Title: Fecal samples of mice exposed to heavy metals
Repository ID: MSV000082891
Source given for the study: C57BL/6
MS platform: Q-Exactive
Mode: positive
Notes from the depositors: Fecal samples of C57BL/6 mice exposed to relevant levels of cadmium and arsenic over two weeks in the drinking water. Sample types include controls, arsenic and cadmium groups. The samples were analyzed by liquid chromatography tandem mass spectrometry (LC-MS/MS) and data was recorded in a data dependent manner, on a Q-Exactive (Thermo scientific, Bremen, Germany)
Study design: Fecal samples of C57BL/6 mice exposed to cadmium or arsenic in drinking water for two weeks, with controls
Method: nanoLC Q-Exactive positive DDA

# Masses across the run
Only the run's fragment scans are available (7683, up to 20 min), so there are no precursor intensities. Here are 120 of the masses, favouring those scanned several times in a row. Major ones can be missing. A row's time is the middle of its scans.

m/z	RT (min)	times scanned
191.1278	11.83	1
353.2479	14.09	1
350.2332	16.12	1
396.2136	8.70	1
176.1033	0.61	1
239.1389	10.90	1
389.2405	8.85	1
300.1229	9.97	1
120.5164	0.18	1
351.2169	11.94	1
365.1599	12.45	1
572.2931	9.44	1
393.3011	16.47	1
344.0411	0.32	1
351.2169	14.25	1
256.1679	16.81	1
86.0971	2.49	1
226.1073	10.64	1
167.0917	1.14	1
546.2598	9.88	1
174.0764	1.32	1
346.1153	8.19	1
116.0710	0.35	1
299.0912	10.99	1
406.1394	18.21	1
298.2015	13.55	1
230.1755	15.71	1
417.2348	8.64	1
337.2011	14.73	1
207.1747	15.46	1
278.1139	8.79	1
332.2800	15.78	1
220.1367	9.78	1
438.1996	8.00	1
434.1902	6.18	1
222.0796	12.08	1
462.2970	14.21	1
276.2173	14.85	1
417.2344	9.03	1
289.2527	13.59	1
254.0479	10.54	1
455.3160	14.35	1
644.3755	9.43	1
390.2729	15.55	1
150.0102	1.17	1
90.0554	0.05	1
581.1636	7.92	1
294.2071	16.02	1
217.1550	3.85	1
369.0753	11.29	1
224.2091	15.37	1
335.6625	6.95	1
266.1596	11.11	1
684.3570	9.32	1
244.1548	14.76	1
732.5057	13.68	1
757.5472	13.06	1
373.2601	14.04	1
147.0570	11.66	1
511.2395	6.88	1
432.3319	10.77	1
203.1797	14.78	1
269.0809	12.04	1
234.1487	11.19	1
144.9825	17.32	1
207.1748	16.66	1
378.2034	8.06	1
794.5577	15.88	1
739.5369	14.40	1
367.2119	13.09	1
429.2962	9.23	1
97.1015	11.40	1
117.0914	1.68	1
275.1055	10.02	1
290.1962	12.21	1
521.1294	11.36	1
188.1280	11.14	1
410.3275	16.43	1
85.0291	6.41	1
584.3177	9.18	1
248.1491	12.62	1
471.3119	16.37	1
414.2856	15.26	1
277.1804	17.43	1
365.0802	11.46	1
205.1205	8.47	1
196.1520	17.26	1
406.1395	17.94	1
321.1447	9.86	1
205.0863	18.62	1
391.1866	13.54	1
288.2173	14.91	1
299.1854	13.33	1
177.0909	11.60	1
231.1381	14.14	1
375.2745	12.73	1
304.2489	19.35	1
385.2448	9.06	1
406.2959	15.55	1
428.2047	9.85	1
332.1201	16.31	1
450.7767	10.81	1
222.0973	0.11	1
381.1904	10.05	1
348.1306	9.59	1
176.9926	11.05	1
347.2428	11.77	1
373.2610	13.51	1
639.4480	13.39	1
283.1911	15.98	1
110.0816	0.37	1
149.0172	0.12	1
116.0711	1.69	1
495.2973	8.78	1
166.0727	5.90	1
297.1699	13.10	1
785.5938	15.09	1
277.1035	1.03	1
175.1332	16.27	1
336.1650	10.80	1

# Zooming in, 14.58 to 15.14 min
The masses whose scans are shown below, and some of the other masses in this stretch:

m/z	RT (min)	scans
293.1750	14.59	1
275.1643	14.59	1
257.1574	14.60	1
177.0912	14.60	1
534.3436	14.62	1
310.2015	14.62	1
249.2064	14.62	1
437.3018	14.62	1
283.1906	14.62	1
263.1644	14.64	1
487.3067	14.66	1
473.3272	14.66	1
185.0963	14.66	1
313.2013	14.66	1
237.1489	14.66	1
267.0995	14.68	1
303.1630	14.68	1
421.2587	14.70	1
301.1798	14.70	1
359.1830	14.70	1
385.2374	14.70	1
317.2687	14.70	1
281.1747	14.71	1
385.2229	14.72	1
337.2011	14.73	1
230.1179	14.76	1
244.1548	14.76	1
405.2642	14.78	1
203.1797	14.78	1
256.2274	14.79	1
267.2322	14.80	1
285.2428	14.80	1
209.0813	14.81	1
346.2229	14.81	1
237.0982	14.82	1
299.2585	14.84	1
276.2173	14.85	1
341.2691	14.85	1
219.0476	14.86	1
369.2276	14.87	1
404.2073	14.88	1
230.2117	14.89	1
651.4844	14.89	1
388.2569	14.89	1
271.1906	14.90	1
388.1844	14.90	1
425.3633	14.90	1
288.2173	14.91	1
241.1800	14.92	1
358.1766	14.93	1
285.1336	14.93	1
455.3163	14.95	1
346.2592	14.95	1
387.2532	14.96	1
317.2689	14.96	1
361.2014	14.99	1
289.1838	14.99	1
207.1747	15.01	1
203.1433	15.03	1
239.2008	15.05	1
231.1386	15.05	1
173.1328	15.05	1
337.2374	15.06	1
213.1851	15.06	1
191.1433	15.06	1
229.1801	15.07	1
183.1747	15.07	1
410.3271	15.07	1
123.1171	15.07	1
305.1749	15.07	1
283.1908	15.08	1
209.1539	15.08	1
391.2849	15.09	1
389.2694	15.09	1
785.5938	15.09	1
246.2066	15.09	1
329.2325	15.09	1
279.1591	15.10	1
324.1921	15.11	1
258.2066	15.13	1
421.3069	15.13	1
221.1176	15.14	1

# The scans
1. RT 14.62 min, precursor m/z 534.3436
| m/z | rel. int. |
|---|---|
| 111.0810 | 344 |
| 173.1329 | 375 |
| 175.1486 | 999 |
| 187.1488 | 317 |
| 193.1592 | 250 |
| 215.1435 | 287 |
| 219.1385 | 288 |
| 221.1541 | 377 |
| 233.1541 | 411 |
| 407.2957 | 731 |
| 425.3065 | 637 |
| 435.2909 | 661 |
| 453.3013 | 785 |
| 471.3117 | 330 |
Likely formula C30H44O7 ([M+NH4]+, ion C30H48NO7+).
Fragment ions:
111.0810: C7H11O+
173.1329: C13H17+
175.1486: C13H19+
187.1488: C14H19+
193.1592: C13H21O+
215.1435: C15H19O+
219.1385: C14H19O2+
221.1541: C14H21O2+
233.1541: C15H21O2+
407.2957: C28H39O2+
425.3065: C28H41O3+
435.2909: C29H39O3+
453.3013: C29H41O4+
471.3117: C29H43O5+

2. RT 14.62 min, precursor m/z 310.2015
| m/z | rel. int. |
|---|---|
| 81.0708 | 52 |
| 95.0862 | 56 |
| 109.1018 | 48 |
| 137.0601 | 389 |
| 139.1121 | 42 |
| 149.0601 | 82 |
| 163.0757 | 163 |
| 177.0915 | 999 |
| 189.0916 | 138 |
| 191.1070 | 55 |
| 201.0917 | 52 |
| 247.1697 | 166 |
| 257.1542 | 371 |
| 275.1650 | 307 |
Likely formula C17H24O4 ([M+NH4]+, ion C17H28NO4+).
Structure candidates for C17H24O4 [M+NH4]+, most likely first:
Cc1cc(O)cc2c1OC(C)(CCCC(C)C(=O)O)CC2, p=28%
Cc1cc(O)cc2c1OC(C)(CCC=C(CO)CO)CC2, p=6%
CCC(CC1(C)CCc2cc(O)c(C)c(C)c2O1)C(=O)O, p=5%
Cc1c(O)cc2c(c1C)OC(C)(CCCCC(=O)O)CC2, p=3%
other, p=58%
Fragment ions:
81.0708: C6H9+
95.0862: C7H11+
109.1018: C8H13+
137.0601: C8H9O2+
139.1121: C9H15O+
149.0601: C9H9O2+
163.0757: C10H11O2+
177.0915: C11H13O2+
191.1070: C12H15O2+
247.1697: C16H23O2+
257.1542: C17H21O2+
275.1650: C17H23O3+

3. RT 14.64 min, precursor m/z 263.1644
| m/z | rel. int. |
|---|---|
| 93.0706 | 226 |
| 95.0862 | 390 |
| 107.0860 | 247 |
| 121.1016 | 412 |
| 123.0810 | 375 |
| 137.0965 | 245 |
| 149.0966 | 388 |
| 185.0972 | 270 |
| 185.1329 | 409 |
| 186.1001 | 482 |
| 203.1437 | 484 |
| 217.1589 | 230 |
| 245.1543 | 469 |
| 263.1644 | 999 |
The ion is C16H23O3+.
Fragment ions:
93.0706: C7H9+
95.0862: C7H11+
107.0860: C8H11+
121.1016: C9H13+
123.0810: C8H11O+
137.0965: C9H13O+
149.0966: C10H13O+
185.0972: C13H13O+
185.1329: C14H17+
203.1437: C14H19O+
217.1589: C15H21O+
245.1543: C16H21O2+
263.1644: C16H23O3+ precursor

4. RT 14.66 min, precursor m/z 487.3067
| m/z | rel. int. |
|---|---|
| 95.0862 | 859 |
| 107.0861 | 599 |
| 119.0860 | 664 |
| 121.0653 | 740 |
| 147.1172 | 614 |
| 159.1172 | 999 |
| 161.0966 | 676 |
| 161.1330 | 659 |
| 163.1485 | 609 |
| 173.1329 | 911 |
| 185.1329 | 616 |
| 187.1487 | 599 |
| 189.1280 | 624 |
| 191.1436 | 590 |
The ion is C29H43O6+.
Fragment ions:
95.0862: C7H11+
107.0861: C8H11+
119.0860: C9H11+
121.0653: C8H9O+
147.1172: C11H15+
159.1172: C12H15+
161.0966: C11H13O+
161.1330: C12H17+
163.1485: C12H19+
173.1329: C13H17+
185.1329: C14H17+
187.1487: C14H19+
189.1280: C13H17O+
191.1436: C13H19O+

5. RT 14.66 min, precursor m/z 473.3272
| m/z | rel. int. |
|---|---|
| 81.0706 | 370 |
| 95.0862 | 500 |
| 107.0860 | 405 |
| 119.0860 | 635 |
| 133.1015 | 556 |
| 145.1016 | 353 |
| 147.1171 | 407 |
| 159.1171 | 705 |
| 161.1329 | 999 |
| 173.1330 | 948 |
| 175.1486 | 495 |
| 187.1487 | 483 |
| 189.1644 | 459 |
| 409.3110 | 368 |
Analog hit: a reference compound | C=C(C)C1CCC2(C(=O)O)CCC3(C)C(CCC4C5(C)CCC(=O)C(C)(C)C5C(O)CC43C)C12 | [M+H]+ | delta +1.9793 | +O -CH2. That gives C29H44O5 ([M+H]+). The link is tentative.
Fragment ions:
81.0706: C6H9+
95.0862: C7H11+
107.0860: C8H11+
119.0860: C9H11+
133.1015: C10H13+
145.1016: C11H13+
147.1171: C11H15+
159.1171: C12H15+
161.1329: C12H17+
173.1330: C13H17+
175.1486: C13H19+
187.1487: C14H19+
189.1644: C14H21+
409.3110: C28H41O2+

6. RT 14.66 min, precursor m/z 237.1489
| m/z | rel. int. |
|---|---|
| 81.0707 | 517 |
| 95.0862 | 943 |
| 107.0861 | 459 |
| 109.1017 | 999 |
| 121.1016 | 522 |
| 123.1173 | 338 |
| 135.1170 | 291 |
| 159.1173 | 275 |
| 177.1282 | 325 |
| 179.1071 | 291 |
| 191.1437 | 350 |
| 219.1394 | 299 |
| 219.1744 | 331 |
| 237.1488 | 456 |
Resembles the [M+H]+ spectrum of 5-(1,2,4a,5-tetramethyl-7-oxo-3,4,8,8a-tetrahydro-2H-naphthalen-1-yl)-3-methylpentanoic acid (CC1=CC(=O)CC2C1(C)CCC(C)C2(C)CCC(C)CC(=O)O, m/z 321.2424); the precursor differs by -C6H12. That gives C14H20O3 ([M+H]+). The link is tentative.
Fragment ions:
81.0707: C6H9+
95.0862: C7H11+
107.0861: C8H11+
109.1017: C8H13+
121.1016: C9H13+
123.1173: C9H15+
135.1170: C10H15+
159.1173: C12H15+
177.1282: C12H17O+
191.1437: C13H19O+
219.1394: C14H19O2+
237.1488: C14H21O3+ precursor

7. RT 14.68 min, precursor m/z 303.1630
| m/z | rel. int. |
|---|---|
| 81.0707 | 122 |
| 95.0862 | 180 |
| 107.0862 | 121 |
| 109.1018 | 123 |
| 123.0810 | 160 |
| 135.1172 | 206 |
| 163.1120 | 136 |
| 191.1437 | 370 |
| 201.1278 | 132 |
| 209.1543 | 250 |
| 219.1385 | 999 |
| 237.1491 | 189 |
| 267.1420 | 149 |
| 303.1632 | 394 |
Best ion formula, uncertain: C15H27O4S+.
Fragment ions:
81.0707: C6H9+
95.0862: C7H11+
107.0862: C8H11+
109.1018: C8H13+
123.0810: C8H11O+
135.1172: C10H15+
163.1120: C11H15O+
191.1437: C13H19O+
201.1278: C14H17O+
209.1543: C13H21O2+
219.1385: C14H19O2+
237.1491: C14H21O3+
267.1420: C15H23O2S+
303.1632: C15H27O4S+ precursor

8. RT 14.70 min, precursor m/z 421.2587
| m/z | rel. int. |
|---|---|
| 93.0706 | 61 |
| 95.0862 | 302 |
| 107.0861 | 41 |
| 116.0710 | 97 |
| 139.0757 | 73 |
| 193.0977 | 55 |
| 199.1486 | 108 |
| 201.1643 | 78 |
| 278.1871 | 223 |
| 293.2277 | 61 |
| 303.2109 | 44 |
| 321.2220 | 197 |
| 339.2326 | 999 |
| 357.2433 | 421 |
Likely formula C24H36O6 ([M+H]+, ion C24H37O6+). Class: Steroids and steroid derivatives.
Fragment ions:
93.0706: C7H9+
95.0862: C7H11+
107.0861: C8H11+
139.0757: C8H11O2+
199.1486: C15H19+
201.1643: C15H21+
293.2277: C22H29+
303.2109: C23H27+
321.2220: C23H29O+
339.2326: C23H31O2+
357.2433: C23H33O3+

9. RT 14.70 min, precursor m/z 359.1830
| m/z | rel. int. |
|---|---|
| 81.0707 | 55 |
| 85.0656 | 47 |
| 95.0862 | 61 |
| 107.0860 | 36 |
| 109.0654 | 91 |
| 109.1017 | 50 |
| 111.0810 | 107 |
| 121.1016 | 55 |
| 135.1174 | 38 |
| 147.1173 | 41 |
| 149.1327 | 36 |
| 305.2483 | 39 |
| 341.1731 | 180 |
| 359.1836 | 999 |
Likely formula C19H28O5 ([M+Na]+, ion C19H28NaO5+).
Fragment ions:
81.0707: C6H9+
85.0656: C5H9O+
95.0862: C7H11+
107.0860: C8H11+
109.0654: C7H9O+
109.1017: C8H13+
111.0810: C7H11O+
121.1016: C9H13+
135.1174: C10H15+
147.1173: C11H15+
149.1327: C11H17+
341.1731: C19H26NaO4+
359.1836: C19H28NaO5+ precursor

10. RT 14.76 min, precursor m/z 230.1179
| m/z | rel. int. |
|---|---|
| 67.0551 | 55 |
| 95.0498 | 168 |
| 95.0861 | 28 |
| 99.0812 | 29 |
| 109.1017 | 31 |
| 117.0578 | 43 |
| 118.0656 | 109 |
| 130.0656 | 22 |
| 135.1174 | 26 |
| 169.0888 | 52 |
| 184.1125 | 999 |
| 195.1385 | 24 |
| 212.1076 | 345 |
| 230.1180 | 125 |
Likely formula C14H15NO2 ([M+H]+, ion C14H16NO2+). Class: Indoles and derivatives.
Structure candidates for C14H15NO2 [M+H]+, most likely first:
CC1(C)CC1(C(=O)O)c1c[nH]c2ccccc12, p=7%
CC1(C)CC1(C(=O)O)c1cc2ccccc2[nH]1, p=4%
other, p=89%
Fragment ions:
67.0551: C5H7+
95.0498: C6H7O+
118.0656: C8H8N+
184.1125: C13H14N+
212.1076: C14H14NO+
230.1180: C14H16NO2+ precursor

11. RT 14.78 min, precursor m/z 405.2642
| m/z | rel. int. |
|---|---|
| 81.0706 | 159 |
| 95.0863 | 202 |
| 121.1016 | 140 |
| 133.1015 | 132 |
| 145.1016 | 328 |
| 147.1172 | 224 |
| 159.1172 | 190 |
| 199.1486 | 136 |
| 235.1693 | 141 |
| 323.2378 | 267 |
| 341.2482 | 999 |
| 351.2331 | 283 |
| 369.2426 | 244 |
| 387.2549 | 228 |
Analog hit: Dehydrocholic acid | CC(CCC(=O)O)C1CCC2C3C(=O)CC4CC(=O)CCC4(C)C3CC(=O)C12C | [M+H]+ | delta +2.0157 | +H2. That gives C24H36O5 ([M+H]+). The scaffold is a hypothesis.
Fragment ions:
81.0706: C6H9+
95.0863: C7H11+
121.1016: C9H13+
133.1015: C10H13+
145.1016: C11H13+
147.1172: C11H15+
159.1172: C12H15+
199.1486: C15H19+
323.2378: C23H31O+
341.2482: C23H33O2+
351.2331: C24H31O2+
369.2426: C24H33O3+
387.2549: C24H35O4+

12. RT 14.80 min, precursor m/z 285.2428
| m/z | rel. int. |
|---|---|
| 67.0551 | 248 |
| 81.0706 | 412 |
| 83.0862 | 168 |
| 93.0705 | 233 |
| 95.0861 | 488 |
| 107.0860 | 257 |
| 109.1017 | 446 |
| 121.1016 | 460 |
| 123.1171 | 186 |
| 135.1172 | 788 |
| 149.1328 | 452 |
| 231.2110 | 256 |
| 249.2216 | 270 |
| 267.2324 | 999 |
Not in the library, but it fragments like FA 18:1 offset by +1.9793 = +O -CH2. Formula C17H32O3, [M+H]+. Treat the relationship as a lead only.
Fragment ions:
67.0551: C5H7+
81.0706: C6H9+
83.0862: C6H11+
93.0705: C7H9+
95.0861: C7H11+
107.0860: C8H11+
109.1017: C8H13+
121.1016: C9H13+
123.1171: C9H15+
135.1172: C10H15+
149.1328: C11H17+
249.2216: C17H29O+
267.2324: C17H31O2+

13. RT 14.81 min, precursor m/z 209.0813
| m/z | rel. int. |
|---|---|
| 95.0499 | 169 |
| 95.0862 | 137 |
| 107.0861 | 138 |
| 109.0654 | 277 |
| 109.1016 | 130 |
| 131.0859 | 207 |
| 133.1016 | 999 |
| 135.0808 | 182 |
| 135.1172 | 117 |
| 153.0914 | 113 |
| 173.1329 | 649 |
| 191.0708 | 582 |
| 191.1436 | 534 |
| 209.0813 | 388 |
Likely formula C11H12O4 ([M+H]+, ion C11H13O4+).
Fragment ions:
95.0499: C6H7O+
95.0862: C7H11+
107.0861: C8H11+
109.0654: C7H9O+
109.1016: C8H13+
131.0859: C10H11+
135.0808: C9H11O+
153.0914: C9H13O2+
191.0708: C11H11O3+
209.0813: C11H13O4+ precursor

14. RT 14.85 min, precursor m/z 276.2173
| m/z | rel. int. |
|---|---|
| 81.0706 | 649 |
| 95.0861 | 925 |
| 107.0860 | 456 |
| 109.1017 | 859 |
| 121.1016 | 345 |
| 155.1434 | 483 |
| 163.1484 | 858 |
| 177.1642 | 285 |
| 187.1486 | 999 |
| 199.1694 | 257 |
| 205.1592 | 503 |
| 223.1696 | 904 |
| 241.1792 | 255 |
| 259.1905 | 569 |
Likely formula C14H26O4 ([M+NH4]+, ion C14H30NO4+).
Structure candidates for C14H26O4 [M+NH4]+, most likely first:
Tetradecanedioic acid, O=C(O)CCCCCCCCCCCCC(=O)O, p=6%
12-acetyloxydodecanoic acid, CC(=O)OCCCCCCCCCCCC(=O)O, p=4%
11-acetyloxydodecanoic acid, CC(=O)OC(C)CCCCCCCCCC(=O)O, p=3%
4-hydroxy-6-[(6R)-6-hydroxynonyl]oxan-2-one, CCCC(O)CCCCCC1CC(O)CC(=O)O1, p=3%
other, p=84%
Fragment ions:
81.0706: C6H9+
95.0861: C7H11+
107.0860: C8H11+
109.1017: C8H13+
121.1016: C9H13+
155.1434: C10H19O+
163.1484: C12H19+
177.1642: C13H21+
187.1486: C14H19+
199.1694: C12H23O2+
205.1592: C14H21O+
223.1696: C14H23O2+
259.1905: C14H27O4+

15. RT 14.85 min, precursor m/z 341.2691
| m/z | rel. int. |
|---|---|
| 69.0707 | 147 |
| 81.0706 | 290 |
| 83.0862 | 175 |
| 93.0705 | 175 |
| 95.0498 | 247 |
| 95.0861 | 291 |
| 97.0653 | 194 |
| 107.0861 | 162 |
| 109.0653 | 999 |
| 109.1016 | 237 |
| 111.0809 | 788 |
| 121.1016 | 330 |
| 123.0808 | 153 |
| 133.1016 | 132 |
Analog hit: methyl (2E,4E,8E)-7,13-dihydroxy-4,8,12-trimethyltetradeca-2,4,8-trienoate | COC(=O)C=CC(C)=CCC(O)C(C)=CCCC(C)C(C)O | [M+H]+ | delta +30.0470 | +C2H6. So [M+H]+ of C20H36O4. The link is tentative.
Fragment ions:
69.0707: C5H9+
81.0706: C6H9+
83.0862: C6H11+
93.0705: C7H9+
95.0498: C6H7O+
95.0861: C7H11+
97.0653: C6H9O+
107.0861: C8H11+
109.0653: C7H9O+
109.1016: C8H13+
111.0809: C7H11O+
121.1016: C9H13+
123.0808: C8H11O+
133.1016: C10H13+

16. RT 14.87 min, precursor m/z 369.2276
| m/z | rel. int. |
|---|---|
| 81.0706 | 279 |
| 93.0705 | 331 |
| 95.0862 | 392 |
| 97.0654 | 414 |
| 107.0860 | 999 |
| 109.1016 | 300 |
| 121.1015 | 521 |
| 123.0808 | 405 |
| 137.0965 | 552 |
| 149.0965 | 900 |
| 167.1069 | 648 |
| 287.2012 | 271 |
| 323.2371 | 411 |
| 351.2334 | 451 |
The ion is C20H33O6+.
Fragment ions:
81.0706: C6H9+
93.0705: C7H9+
95.0862: C7H11+
97.0654: C6H9O+
107.0860: C8H11+
109.1016: C8H13+
121.1015: C9H13+
123.0808: C8H11O+
137.0965: C9H13O+
149.0965: C10H13O+
167.1069: C10H15O2+
287.2012: C19H27O2+

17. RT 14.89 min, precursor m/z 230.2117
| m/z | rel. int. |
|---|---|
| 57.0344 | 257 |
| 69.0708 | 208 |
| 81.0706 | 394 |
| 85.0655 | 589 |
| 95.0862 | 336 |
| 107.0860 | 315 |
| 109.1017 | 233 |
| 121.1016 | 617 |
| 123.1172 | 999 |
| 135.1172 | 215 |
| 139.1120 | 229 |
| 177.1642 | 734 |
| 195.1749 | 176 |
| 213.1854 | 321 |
The ion is C13H28NO2+.
Fragment ions:
57.0344: C3H5O+
69.0708: C5H9+
81.0706: C6H9+
85.0655: C5H9O+
95.0862: C7H11+
107.0860: C8H11+
109.1017: C8H13+
121.1016: C9H13+
123.1172: C9H15+
135.1172: C10H15+
177.1642: C13H21+
195.1749: C13H23O+
213.1854: C13H25O2+

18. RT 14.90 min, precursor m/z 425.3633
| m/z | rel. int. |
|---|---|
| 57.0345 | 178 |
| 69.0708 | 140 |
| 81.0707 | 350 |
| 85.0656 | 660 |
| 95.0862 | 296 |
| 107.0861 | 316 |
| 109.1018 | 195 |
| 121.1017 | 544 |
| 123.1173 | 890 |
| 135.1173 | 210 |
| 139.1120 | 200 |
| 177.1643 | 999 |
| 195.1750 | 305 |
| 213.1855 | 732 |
The ion is C26H49O4+.
Fragment ions:
57.0345: C3H5O+
69.0708: C5H9+
81.0707: C6H9+
85.0656: C5H9O+
95.0862: C7H11+
107.0861: C8H11+
109.1018: C8H13+
121.1017: C9H13+
123.1173: C9H15+
135.1173: C10H15+
139.1120: C9H15O+
177.1643: C13H21+
195.1750: C13H23O+
213.1855: C13H25O2+

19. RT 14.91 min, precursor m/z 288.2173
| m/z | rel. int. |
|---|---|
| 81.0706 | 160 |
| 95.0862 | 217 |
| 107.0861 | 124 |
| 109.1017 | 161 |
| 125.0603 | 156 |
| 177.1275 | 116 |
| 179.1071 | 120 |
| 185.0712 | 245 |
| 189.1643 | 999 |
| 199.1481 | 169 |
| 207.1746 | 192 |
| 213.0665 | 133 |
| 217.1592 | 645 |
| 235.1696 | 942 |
Level 3: related to the [M+H]+ ion of a known compound, NC(CCCCCC(=O)O)CCCCC(=O)O, with +C3H6 (+42.0470 Da). Formula C15H29NO4, [M+H]+. The scaffold is a hypothesis.
Fragment ions:
81.0706: C6H9+
95.0862: C7H11+
107.0861: C8H11+
109.1017: C8H13+
189.1643: C14H21+
199.1481: C15H19+
207.1746: C14H23O+
217.1592: C15H21O+
235.1696: C15H23O2+

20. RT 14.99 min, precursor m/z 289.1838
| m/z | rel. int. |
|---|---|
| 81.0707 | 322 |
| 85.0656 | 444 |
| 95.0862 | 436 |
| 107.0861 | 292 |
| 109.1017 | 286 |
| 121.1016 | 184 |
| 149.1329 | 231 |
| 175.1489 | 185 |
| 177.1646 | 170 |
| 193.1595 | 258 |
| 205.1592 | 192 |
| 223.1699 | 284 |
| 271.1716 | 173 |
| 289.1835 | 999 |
Ranked ion formulas (unconfirmed): C15H29O3S+ 0.68. If C15H29O3S+: assigned product ions: 223.1699 C14H23O2+, 205.1592 C14H21O+, 193.1595 C13H21O+, 177.1646 C13H21+, 175.1489 C13H19+, 149.1329 C11H17+, 121.1016 C9H13+, 109.1017 C8H13+, 107.0861 C8H11+, 95.0862 C7H11+, 85.0656 C5H9O+, 81.0707 C6H9+.

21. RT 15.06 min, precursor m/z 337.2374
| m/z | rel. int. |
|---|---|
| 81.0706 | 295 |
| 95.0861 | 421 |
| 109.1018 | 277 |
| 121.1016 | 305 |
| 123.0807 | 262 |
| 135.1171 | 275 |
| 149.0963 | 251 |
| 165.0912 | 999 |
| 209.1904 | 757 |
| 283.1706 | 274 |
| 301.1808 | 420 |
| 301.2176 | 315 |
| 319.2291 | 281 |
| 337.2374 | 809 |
The ion is C20H33O4+.
Fragment ions:
81.0706: C6H9+
95.0861: C7H11+
109.1018: C8H13+
121.1016: C9H13+
123.0807: C8H11O+
135.1171: C10H15+
149.0963: C10H13O+
165.0912: C10H13O2+
209.1904: C14H25O+
301.2176: C20H29O2+
319.2291: C20H31O3+
337.2374: C20H33O4+ precursor

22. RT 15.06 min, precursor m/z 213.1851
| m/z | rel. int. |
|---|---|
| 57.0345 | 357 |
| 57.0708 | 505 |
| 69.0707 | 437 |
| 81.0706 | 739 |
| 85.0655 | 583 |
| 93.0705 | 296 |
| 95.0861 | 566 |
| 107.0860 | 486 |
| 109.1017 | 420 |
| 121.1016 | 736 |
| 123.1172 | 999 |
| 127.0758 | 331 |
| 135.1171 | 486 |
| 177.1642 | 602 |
Likely formula C13H24O2 ([M+H]+, ion C13H25O2+).
Fragment ions:
57.0345: C3H5O+
57.0708: C4H9+
69.0707: C5H9+
81.0706: C6H9+
85.0655: C5H9O+
93.0705: C7H9+
95.0861: C7H11+
107.0860: C8H11+
109.1017: C8H13+
123.1172: C9H15+
127.0758: C7H11O2+
135.1171: C10H15+
177.1642: C13H21+

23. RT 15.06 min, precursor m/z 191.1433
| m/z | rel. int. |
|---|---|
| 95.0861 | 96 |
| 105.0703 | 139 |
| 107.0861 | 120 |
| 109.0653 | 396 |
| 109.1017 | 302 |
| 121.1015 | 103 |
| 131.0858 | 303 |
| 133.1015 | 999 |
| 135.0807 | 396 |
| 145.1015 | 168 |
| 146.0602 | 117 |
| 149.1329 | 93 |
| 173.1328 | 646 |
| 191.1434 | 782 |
The ion is C13H19O+.
Fragment ions:
95.0861: C7H11+
105.0703: C8H9+
107.0861: C8H11+
109.0653: C7H9O+
109.1017: C8H13+
121.1015: C9H13+
131.0858: C10H11+
133.1015: C10H13+
135.0807: C9H11O+
145.1015: C11H13+
149.1329: C11H17+
173.1328: C13H17+
191.1434: C13H19O+ precursor

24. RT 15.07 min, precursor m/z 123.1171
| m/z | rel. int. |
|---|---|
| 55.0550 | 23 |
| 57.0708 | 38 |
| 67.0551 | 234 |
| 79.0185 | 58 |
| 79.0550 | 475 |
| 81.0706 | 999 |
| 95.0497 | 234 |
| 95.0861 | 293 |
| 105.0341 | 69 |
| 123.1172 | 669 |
The ion is C9H15+.
Fragment ions:
67.0551: C5H7+
79.0550: C6H7+
81.0706: C6H9+
95.0861: C7H11+
123.1172: C9H15+ precursor

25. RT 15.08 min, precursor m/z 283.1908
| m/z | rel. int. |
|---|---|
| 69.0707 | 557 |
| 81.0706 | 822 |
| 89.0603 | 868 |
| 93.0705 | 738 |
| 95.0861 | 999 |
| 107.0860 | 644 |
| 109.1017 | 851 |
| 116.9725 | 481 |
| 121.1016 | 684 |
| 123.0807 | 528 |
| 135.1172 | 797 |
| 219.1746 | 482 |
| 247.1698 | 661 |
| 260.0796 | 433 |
Likely formula C16H26O4 ([M+H]+, ion C16H27O4+).
Fragment ions:
69.0707: C5H9+
81.0706: C6H9+
93.0705: C7H9+
95.0861: C7H11+
107.0860: C8H11+
109.1017: C8H13+
121.1016: C9H13+
123.0807: C8H11O+
135.1172: C10H15+
219.1746: C15H23O+
247.1698: C16H23O2+

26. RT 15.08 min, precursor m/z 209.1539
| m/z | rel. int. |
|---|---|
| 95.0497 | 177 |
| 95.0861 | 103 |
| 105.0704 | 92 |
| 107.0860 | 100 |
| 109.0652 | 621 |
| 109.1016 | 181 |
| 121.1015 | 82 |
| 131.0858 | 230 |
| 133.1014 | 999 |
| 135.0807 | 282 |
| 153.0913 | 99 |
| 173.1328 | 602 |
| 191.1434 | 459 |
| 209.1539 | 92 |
The ion is C13H21O2+.
Fragment ions:
95.0497: C6H7O+
95.0861: C7H11+
105.0704: C8H9+
107.0860: C8H11+
109.0652: C7H9O+
109.1016: C8H13+
121.1015: C9H13+
131.0858: C10H11+
133.1014: C10H13+
135.0807: C9H11O+
153.0913: C9H13O2+
173.1328: C13H17+
191.1434: C13H19O+
209.1539: C13H21O2+ precursor

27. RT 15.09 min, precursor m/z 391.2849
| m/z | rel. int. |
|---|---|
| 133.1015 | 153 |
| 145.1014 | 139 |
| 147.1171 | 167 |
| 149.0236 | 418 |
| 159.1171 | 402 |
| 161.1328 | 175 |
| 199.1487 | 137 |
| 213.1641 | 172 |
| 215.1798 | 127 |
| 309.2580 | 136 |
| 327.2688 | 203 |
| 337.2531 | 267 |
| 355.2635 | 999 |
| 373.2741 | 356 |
Likely formula C24H38O4 ([M+H]+, ion C24H39O4+). Class: Steroids and steroid derivatives.
Structure candidates for C24H38O4 [M+H]+, most likely first:
CC(CCC(=O)O)C1CCC2C3CC(=O)C4CC(O)CCC4(C)C3CCC12C, p=9%
3beta,7beta-Dihydroxychol-5-en-24-oic Acid, CC(CCC(=O)O)C1CCC2C3C(O)C=C4CC(O)CCC4(C)C3CCC12C, p=5%
other, p=86%
Fragment ions:
133.1015: C10H13+
145.1014: C11H13+
147.1171: C11H15+
149.0236: C8H5O3+
159.1171: C12H15+
161.1328: C12H17+
199.1487: C15H19+
213.1641: C16H21+
215.1798: C16H23+
309.2580: C23H33+
327.2688: C23H35O+
337.2531: C24H33O+
355.2635: C24H35O2+
373.2741: C24H37O3+

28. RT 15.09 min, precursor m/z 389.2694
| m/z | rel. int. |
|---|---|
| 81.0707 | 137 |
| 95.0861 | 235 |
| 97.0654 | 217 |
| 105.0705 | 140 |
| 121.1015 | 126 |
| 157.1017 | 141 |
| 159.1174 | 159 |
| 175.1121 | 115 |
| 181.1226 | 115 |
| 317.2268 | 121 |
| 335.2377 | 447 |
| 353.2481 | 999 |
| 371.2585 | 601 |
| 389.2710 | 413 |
The ion is C24H37O4+. Class: Steroids and steroid derivatives.
Structure candidates for C24H36O4 [M+H]+, most likely first:
7alpha-hydroxy-3-oxochol-4-en-24-oate, CC(CCC(=O)O)C1CCC2C3C(O)CC4=CC(=O)CCC4(C)C3CCC12C, p=25%
3,6-Diketocholanic acid, CC(CCC(=O)O)C1CCC2C3CC(=O)C4CC(=O)CCC4(C)C3CCC12C, p=16%
CC12CCC3C(C(=O)CC4(C)CC(=O)CCC34C)C1CCC2CCCC(=O)O, p=3%
other, p=56%
Fragment ions:
81.0707: C6H9+
95.0861: C7H11+
97.0654: C6H9O+
105.0705: C8H9+
121.1015: C9H13+
157.1017: C12H13+
159.1174: C12H15+
175.1121: C12H15O+
181.1226: C11H17O2+
317.2268: C24H29+
335.2377: C24H31O+
353.2481: C24H33O2+
371.2585: C24H35O3+
389.2710: C24H37O4+ precursor

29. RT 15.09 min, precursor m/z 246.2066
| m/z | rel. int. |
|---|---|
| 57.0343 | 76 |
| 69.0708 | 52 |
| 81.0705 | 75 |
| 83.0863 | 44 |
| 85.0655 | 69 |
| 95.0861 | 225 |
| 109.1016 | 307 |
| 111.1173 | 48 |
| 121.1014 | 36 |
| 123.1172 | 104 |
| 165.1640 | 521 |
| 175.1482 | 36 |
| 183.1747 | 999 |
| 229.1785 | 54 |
The ion is C13H28NO3+.
Fragment ions:
57.0343: C3H5O+
69.0708: C5H9+
81.0705: C6H9+
83.0863: C6H11+
85.0655: C5H9O+
95.0861: C7H11+
109.1016: C8H13+
111.1173: C8H15+
123.1172: C9H15+
165.1640: C12H21+
183.1747: C12H23O+

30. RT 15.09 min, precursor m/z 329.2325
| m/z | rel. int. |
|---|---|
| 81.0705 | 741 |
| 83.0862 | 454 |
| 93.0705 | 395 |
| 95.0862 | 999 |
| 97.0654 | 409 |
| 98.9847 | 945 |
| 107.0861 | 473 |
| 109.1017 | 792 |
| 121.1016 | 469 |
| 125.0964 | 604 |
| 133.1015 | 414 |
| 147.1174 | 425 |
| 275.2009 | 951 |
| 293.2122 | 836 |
The ion is C18H33O5+.
Fragment ions:
81.0705: C6H9+
83.0862: C6H11+
93.0705: C7H9+
95.0862: C7H11+
97.0654: C6H9O+
107.0861: C8H11+
109.1017: C8H13+
121.1016: C9H13+
125.0964: C8H13O+
133.1015: C10H13+
147.1174: C11H15+
275.2009: C18H27O2+
293.2122: C18H29O3+

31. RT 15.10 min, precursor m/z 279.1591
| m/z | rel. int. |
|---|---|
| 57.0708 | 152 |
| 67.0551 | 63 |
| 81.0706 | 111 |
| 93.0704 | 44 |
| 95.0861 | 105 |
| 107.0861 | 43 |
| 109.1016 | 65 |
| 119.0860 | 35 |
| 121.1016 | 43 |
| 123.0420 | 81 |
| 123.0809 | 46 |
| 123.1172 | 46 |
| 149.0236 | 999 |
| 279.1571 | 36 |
Formula C16H22O4, ion [M+H]+. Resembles Dibutyl phthalate (CCCCOC(=O)c1ccccc1C(=O)OCCCC) but not peak for peak; possibly an isomer.
Fragment ions:
67.0551: C5H7+
81.0706: C6H9+
93.0704: C7H9+
95.0861: C7H11+
109.1016: C8H13+
119.0860: C9H11+
121.1016: C9H13+
123.0809: C8H11O+
123.1172: C9H15+
149.0236: C8H5O3+
279.1571: C16H23O4+ precursor

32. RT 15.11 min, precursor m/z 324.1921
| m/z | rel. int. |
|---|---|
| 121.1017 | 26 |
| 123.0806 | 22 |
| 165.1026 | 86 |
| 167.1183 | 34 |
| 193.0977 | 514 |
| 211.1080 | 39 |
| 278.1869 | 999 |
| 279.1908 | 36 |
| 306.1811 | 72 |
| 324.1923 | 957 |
Likely formula C16H25N3O4 ([M+H]+, ion C16H26N3O4+).
Fragment ions:
165.1026: C9H13N2O+
193.0977: C10H13N2O2+
278.1869: C15H24N3O2+
306.1811: C16H24N3O3+
324.1923: C16H26N3O4+ precursor

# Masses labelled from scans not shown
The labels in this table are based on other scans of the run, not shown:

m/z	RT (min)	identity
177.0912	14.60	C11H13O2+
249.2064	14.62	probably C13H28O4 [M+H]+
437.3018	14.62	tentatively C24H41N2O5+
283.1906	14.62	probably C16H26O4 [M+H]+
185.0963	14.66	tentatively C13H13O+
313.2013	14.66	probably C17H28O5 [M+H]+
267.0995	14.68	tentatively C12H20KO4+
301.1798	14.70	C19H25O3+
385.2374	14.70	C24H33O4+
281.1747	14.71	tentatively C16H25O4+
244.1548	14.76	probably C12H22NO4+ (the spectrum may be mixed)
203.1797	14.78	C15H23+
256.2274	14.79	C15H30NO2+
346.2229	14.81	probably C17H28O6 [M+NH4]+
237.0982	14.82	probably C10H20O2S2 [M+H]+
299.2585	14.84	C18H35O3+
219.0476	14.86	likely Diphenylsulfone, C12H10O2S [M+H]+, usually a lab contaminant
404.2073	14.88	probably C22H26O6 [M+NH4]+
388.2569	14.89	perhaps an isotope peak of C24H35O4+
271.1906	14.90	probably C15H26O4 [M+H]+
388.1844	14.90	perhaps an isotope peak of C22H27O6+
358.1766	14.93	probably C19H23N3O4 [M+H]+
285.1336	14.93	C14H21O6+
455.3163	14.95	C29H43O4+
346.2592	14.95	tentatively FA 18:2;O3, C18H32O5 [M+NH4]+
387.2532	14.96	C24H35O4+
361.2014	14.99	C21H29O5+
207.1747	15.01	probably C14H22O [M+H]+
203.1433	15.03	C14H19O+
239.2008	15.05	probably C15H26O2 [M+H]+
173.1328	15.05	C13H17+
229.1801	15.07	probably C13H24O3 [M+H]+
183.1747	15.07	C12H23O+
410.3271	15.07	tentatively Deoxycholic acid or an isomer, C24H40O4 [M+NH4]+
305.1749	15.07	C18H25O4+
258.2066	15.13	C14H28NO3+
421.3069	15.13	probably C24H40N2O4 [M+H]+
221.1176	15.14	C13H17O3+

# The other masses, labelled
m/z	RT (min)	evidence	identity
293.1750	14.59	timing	probably [M+H]+ of the molecule that gives 310.2015 (C17H24O4)
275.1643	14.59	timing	probably [M+H-H2O]+ of the molecule that gives 310.2015 (C17H24O4)
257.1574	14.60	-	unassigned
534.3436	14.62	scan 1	probably C30H44O7 [M+NH4]+
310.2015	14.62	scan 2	probably C17H24O4 [M+NH4]+
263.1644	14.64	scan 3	C16H23O3+
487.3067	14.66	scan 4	C29H43O6+
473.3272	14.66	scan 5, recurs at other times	probably C29H44O5 [M+H]+ (perhaps background, or a peak's tail)
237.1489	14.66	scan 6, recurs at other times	probably C14H20O3 [M+H]+ (perhaps background, or a peak's tail)
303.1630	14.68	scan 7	tentatively C15H27O4S+
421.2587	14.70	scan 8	probably C24H36O6 [M+H]+
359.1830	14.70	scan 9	probably C19H28O5 [M+Na]+
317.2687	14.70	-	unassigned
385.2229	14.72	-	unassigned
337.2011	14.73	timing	probably [M+H]+ of the molecule that gives 359.1830 (C19H28O5)
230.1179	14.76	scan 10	probably C14H15NO2 [M+H]+
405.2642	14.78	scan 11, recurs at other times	probably C24H36O5 [M+H]+ (perhaps background, or a peak's tail)
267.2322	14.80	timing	probably [M+H-H2O]+ of the molecule that gives 285.2428 (C17H32O3)
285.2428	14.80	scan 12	probably C17H32O3 [M+H]+
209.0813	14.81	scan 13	probably C11H12O4 [M+H]+
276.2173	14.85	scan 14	probably C14H26O4 [M+NH4]+
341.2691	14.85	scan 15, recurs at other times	probably C20H36O4 [M+H]+ (perhaps background, or a peak's tail)
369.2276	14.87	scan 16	C20H33O6+
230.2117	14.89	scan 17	C13H28NO2+
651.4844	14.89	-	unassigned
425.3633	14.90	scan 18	C26H49O4+
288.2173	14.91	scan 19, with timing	probably [M+NH4]+ of the molecule that gives 271.1906 (C15H26O4)
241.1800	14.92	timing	probably [M+H-H2O]+ of the molecule that gives 276.2173 (C14H26O4)
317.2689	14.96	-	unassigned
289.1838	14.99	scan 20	unassigned
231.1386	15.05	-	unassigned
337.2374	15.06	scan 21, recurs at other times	C20H33O4+ (perhaps background, or a peak's tail)
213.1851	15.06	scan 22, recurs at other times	probably C13H24O2 [M+H]+ (perhaps background, or a peak's tail)
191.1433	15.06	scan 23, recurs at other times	C13H19O+ (perhaps background, or a peak's tail)
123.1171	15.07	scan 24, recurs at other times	C9H15+ (perhaps background, or a peak's tail)
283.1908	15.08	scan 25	probably C16H26O4 [M+H]+
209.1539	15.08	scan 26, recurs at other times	C13H21O2+ (perhaps background, or a peak's tail)
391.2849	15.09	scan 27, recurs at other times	probably C24H38O4 [M+H]+ (perhaps background, or a peak's tail)
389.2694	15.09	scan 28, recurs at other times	C24H37O4+ (perhaps background, or a peak's tail)
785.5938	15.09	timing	probably [2M+H]+ of the molecule that gives 410.3271 (tentatively Deoxycholic acid or an isomer)
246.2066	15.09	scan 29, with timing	probably [M+NH4]+ of the molecule that gives 229.1801 (C13H24O3)
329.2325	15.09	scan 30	C18H33O5+
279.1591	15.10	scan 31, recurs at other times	tentatively Dibutyl phthalate or an isomer, C16H22O4 [M+H]+, usually a lab contaminant (perhaps background, or a peak's tail)
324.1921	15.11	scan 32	probably C16H25N3O4 [M+H]+

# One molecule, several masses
- At 14.62 min, 3 masses probably come from one molecule, C17H24O4: 310.2015 [M+NH4]+, 293.1750 [M+H]+ and 275.1643 [M+H-H2O]+.
- At 14.70 min, 2 masses probably come from one molecule, C19H28O5: 359.1830 [M+Na]+ and 337.2011 [M+H]+.
- At 14.80 min, 2 masses probably come from one molecule, C17H32O3: 285.2428 [M+H]+ and 267.2322 [M+H-H2O]+.
- At 14.85 min, 2 masses probably come from one molecule, C14H26O4: 276.2173 [M+NH4]+ and 241.1800 [M+H-H2O]+.
- At 14.90 min, 2 masses probably come from one molecule, C15H26O4: 271.1906 [M+H]+ and 288.2173 [M+NH4]+.
- At 15.07 min, 2 masses probably come from one molecule, C13H24O3: 229.1801 [M+H]+ and 246.2066 [M+NH4]+.
- At 15.07 min, 2 masses probably come from one molecule, tentatively Deoxycholic acid or an isomer (C24H40O4): 410.3271 [M+NH4]+ and 785.5938 [2M+H]+.